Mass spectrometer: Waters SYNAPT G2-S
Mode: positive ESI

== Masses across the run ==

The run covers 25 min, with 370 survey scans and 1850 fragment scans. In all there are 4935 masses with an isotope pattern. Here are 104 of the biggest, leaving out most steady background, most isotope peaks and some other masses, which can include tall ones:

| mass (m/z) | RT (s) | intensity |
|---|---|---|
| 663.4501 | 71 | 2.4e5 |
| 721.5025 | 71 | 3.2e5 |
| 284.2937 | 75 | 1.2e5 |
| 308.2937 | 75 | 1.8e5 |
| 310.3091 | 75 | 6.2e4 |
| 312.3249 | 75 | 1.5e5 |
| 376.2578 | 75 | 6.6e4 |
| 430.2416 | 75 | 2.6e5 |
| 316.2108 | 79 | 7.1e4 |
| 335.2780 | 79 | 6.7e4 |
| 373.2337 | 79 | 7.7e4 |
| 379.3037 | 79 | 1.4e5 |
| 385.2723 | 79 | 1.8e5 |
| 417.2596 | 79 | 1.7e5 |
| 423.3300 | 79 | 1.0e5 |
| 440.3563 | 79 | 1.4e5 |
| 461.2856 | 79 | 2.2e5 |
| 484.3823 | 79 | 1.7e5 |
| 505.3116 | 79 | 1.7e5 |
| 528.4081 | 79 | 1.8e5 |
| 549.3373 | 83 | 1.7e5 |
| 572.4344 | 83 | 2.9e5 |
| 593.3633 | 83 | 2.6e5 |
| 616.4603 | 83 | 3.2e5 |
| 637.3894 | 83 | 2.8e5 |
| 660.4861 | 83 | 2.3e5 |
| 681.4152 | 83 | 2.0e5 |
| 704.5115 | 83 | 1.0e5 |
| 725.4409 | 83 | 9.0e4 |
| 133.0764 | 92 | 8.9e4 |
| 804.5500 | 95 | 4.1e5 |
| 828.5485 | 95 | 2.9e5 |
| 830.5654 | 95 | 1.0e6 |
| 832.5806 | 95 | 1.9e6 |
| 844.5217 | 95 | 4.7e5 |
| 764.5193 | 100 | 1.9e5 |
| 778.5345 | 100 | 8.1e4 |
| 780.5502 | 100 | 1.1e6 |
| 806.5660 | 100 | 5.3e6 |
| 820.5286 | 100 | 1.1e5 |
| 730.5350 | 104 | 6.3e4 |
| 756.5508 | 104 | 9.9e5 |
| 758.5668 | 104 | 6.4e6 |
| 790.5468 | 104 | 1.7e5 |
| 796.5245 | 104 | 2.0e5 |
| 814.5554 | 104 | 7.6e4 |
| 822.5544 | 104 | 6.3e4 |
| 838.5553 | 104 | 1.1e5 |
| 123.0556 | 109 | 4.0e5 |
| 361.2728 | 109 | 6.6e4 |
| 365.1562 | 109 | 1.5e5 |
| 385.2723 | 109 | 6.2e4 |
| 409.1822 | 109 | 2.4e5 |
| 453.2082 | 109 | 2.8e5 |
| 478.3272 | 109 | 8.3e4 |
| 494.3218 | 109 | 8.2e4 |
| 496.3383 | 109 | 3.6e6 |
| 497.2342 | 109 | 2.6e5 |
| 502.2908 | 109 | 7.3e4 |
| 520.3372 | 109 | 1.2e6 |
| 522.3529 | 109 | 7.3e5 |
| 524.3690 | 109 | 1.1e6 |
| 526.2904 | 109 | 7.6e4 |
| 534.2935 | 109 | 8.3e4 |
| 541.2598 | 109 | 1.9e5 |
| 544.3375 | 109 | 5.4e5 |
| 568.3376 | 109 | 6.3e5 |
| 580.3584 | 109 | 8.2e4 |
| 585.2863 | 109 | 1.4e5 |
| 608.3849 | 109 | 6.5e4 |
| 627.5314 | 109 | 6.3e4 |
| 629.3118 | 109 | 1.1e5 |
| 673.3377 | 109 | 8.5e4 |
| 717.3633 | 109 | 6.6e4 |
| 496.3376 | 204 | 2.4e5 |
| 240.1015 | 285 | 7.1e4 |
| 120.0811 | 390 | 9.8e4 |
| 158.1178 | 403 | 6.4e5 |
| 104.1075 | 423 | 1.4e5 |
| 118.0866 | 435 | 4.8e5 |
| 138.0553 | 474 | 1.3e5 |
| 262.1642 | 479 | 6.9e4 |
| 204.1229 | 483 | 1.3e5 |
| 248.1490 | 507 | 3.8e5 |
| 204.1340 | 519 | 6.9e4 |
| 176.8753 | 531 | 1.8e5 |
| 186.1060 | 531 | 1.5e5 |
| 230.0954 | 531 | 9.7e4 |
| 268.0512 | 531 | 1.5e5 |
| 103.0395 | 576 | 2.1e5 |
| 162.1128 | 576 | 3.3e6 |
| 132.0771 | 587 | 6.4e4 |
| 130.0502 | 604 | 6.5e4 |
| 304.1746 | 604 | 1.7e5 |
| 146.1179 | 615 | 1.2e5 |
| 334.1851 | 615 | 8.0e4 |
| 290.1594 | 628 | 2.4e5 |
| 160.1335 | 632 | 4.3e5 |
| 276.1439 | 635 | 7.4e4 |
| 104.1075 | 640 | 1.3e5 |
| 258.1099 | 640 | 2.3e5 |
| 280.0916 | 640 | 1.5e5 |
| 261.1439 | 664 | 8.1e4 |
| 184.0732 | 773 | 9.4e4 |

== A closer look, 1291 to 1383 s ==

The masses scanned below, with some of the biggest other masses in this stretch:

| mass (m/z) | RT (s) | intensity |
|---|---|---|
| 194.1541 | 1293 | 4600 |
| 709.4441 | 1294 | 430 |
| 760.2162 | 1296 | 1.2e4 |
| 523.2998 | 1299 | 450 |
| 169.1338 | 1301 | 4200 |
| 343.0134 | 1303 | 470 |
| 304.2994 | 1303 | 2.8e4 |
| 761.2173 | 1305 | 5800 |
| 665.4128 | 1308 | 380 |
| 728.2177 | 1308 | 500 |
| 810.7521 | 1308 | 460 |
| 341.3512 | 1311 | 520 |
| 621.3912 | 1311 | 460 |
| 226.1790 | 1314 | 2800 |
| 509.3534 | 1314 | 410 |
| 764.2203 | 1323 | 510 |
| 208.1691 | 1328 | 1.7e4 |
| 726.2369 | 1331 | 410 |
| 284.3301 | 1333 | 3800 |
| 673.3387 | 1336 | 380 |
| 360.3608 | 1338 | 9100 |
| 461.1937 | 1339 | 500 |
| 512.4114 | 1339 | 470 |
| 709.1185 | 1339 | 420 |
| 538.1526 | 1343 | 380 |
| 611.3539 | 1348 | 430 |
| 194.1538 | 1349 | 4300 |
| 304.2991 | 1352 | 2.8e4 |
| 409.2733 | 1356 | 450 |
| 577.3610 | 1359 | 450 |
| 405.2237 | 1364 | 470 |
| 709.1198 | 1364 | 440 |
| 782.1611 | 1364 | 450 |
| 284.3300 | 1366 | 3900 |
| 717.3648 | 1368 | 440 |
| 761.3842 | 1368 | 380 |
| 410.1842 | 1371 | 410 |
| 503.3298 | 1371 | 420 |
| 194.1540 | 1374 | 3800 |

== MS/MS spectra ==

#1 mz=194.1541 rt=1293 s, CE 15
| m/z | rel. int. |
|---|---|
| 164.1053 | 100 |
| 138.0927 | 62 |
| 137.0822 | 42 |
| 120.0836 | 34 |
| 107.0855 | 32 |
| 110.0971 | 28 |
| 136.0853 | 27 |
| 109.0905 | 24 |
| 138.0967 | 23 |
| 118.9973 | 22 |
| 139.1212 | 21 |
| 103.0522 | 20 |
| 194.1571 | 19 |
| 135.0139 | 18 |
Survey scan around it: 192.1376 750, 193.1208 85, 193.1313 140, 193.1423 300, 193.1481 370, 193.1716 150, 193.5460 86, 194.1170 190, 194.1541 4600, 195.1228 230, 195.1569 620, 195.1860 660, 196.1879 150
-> Ion formula probably C12H20NO+. Much of the strong signal is not assigned to this ion.

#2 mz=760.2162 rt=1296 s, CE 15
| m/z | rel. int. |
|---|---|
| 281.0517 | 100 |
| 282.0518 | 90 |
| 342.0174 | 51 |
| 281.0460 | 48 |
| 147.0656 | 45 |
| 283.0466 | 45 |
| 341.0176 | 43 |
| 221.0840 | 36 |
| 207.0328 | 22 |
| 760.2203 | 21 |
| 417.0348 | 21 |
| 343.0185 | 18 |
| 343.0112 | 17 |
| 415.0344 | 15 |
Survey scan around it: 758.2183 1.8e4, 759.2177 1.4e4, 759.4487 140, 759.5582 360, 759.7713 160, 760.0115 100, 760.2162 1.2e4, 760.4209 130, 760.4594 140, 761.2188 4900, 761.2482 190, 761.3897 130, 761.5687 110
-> Reads as siloxane background ion. Estimated probability 0.95.

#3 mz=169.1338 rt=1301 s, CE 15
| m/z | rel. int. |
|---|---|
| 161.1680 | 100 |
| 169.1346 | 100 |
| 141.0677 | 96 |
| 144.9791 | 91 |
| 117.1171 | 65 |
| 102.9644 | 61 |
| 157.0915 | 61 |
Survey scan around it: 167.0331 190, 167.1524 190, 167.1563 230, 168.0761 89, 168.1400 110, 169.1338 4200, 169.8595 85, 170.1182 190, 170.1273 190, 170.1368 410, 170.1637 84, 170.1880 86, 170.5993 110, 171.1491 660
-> Ion formula probably C9H17N2O+. This scan alone may not settle the call. Much of the strong signal is not assigned to this ion.

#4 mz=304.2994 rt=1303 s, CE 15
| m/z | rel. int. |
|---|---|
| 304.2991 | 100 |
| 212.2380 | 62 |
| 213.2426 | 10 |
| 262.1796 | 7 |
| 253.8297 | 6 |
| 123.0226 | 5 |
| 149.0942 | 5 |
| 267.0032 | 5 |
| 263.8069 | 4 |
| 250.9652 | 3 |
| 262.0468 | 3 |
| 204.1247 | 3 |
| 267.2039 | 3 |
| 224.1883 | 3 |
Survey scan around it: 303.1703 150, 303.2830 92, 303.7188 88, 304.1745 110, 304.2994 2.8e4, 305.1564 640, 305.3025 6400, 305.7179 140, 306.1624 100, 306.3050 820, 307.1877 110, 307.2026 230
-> [M]+ of C21H38N; a weak lead is Benzododecinium, CCCCCCCCCCCC[N+](C)(C)Cc1ccccc1 or something close to it. Estimated probability 0.57.
Peak formulas, by exact mass: 304.2991 = precursor | 212.2380 = C14H30N+ (C7H8 lost)

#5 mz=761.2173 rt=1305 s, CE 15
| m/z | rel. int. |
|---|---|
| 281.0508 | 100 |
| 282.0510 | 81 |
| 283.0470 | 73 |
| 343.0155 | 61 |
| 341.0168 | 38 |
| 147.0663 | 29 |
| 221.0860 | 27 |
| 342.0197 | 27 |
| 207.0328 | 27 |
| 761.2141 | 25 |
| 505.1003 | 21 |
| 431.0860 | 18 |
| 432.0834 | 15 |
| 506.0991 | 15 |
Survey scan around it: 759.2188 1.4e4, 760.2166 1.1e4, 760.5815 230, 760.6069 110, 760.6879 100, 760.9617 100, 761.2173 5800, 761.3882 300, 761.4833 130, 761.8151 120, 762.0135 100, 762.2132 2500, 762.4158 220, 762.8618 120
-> Reads as siloxane background ion. This scan alone may not settle the call. Estimated probability 0.93.

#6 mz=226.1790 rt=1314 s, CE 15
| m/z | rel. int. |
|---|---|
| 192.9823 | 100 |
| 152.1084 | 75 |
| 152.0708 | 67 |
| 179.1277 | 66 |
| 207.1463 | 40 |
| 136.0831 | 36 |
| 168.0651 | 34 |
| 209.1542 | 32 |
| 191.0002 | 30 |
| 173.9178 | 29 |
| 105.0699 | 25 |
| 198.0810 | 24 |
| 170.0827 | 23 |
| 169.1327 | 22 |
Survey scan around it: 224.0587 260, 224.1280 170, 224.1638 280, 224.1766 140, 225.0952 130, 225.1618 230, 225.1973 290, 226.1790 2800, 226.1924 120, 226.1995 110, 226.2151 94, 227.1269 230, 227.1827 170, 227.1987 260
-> Ion formula probably C13H24NO2+. Much of the strong signal is not assigned to this ion.

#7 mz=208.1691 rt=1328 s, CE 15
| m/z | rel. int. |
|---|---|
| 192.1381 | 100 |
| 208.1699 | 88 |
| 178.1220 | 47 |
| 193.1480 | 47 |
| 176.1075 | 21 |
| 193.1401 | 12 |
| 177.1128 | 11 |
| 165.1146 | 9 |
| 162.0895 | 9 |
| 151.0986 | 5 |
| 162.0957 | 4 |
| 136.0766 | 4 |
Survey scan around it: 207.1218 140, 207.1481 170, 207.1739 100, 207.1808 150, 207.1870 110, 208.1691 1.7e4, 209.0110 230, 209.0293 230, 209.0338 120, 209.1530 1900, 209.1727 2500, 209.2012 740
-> Ion formula probably C13H22NO+. This spectrum alone may not be enough to confirm it. Estimated probability 0.69.
Peak formulas, by exact mass: 208.1699 = precursor | 192.1381 = C12H18NO+ (CH4 lost) | 178.1220 = C11H16NO+ (C2H6 lost) | 136.0766 = C8H10NO+ (C5H12 lost)
Chance of each structure for C13H21NO [M+H]+: 0.27 N-Desmethyl tapentadol, CCC(c1cccc(O)c1)C(C)CNC | 0.73 not listed

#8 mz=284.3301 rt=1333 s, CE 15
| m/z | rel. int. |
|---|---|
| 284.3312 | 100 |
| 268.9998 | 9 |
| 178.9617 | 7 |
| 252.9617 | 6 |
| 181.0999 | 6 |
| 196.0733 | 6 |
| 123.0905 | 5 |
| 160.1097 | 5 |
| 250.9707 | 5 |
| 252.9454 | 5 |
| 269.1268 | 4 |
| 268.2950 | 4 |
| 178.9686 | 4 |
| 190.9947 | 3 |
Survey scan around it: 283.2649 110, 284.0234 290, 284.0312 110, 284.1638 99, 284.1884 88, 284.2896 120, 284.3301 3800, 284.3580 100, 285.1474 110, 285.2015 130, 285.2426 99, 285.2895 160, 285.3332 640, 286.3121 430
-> Ion formula probably C19H42N+.

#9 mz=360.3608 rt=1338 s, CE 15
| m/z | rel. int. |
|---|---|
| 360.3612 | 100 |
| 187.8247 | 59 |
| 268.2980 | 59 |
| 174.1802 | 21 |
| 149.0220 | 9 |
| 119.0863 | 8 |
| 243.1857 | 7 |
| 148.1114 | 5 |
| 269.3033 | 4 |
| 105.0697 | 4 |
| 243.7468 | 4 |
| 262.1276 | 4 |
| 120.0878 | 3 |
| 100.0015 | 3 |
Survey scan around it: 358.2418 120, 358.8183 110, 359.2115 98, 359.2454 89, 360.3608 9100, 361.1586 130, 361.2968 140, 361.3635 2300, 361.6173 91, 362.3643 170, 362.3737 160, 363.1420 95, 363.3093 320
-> Ion formula probably C25H46N+.

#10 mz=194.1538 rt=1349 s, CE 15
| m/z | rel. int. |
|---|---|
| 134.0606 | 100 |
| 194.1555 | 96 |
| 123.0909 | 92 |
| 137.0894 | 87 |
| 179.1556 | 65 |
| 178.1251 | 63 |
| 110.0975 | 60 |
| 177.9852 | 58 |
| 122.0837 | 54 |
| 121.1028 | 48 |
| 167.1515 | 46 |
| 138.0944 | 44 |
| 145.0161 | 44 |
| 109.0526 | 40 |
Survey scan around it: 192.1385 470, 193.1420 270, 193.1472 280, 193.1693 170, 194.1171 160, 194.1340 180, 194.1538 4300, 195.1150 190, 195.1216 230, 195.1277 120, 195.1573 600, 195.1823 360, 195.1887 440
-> Ion formula probably C12H20NO+. This scan alone may not settle the call. Much of the strong signal is not assigned to this ion.

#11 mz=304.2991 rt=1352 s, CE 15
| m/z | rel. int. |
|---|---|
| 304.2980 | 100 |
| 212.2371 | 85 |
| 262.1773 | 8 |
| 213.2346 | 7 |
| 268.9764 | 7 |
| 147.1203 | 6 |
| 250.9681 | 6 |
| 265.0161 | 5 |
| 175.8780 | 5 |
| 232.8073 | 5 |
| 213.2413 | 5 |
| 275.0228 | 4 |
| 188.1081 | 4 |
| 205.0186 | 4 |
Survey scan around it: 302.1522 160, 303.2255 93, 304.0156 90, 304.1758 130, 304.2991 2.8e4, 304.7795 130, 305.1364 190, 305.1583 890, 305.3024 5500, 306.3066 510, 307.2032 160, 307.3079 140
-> [M]+ of C21H38N; a weak lead is Benzododecinium, CCCCCCCCCCCC[N+](C)(C)Cc1ccccc1 or something close to it. Estimated probability 0.57. Likely class: Benzene and substituted derivatives.
Peak formulas, by exact mass: 304.2980 = precursor | 212.2371 = C14H30N+ (C7H8 lost)

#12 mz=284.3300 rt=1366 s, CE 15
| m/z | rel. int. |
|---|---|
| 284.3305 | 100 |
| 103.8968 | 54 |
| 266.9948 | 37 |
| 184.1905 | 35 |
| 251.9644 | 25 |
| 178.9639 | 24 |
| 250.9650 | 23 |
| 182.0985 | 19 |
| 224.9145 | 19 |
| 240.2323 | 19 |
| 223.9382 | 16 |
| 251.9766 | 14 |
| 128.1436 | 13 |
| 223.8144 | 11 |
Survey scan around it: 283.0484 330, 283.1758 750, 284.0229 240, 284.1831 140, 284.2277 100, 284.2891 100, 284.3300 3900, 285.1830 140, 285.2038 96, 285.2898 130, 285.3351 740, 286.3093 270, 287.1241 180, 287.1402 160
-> Low-mass fragments fit 128.1436 C8H18N+.

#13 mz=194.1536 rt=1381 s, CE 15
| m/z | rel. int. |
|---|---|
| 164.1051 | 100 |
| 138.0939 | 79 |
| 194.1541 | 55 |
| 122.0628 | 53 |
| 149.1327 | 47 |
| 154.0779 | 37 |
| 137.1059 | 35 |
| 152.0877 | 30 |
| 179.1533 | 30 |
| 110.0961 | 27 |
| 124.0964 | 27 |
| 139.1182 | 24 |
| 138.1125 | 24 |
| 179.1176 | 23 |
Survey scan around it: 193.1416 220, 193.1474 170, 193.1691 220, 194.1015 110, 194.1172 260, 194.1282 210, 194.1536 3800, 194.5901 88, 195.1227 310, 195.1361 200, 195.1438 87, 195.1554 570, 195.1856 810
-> Ion formula probably C12H20NO+. Much of the strong signal is not assigned to this ion.

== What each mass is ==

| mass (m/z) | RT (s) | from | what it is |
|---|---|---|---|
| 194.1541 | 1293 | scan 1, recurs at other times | tentatively C12H20NO+ (the spectrum may be mixed) (perhaps background, or a peak's tail) |
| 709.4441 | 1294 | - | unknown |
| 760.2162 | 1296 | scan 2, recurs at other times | probably a siloxane background ion (perhaps background, or a peak's tail) |
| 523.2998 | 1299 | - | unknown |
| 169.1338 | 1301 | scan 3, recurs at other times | tentatively C9H17N2O+ (the spectrum may be mixed) (perhaps background, or a peak's tail) |
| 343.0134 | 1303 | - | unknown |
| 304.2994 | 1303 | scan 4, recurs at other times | tentatively Benzododecinium or an isomer, C21H38N [M]+, usually a lab contaminant (perhaps background, or a peak's tail) |
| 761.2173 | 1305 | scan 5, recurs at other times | probably a siloxane background ion (perhaps background, or a peak's tail) |
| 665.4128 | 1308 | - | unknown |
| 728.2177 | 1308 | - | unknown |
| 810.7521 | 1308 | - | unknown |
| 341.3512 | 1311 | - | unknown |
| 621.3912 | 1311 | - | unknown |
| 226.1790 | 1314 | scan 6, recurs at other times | tentatively C13H24NO2+ (the spectrum may be mixed) (perhaps background, or a peak's tail) |
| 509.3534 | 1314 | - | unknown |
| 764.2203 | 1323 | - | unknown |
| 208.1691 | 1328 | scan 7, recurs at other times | tentatively C13H22NO+ (perhaps background, or a peak's tail) |
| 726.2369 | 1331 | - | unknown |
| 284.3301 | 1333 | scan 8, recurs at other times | tentatively C19H42N+ (perhaps background, or a peak's tail) |
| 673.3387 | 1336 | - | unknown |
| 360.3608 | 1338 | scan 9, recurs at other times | tentatively C25H46N+ (perhaps background, or a peak's tail) |
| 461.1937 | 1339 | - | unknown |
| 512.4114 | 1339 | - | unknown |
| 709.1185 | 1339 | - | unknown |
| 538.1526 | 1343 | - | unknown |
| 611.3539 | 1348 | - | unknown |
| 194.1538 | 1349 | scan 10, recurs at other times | tentatively C12H20NO+ (the spectrum may be mixed) (perhaps background, or a peak's tail) |
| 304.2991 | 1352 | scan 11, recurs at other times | tentatively Benzododecinium or an isomer, C21H38N [M]+, usually a lab contaminant (perhaps background, or a peak's tail) |
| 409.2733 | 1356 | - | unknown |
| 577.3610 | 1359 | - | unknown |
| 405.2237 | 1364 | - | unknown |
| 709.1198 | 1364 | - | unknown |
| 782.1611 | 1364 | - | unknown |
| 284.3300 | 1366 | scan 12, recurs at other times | unknown (perhaps background, or a peak's tail) |
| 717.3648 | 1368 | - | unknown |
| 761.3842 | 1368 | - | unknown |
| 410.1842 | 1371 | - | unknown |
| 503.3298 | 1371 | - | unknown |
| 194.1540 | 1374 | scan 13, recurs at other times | tentatively C12H20NO+ (the spectrum may be mixed) (perhaps background, or a peak's tail) |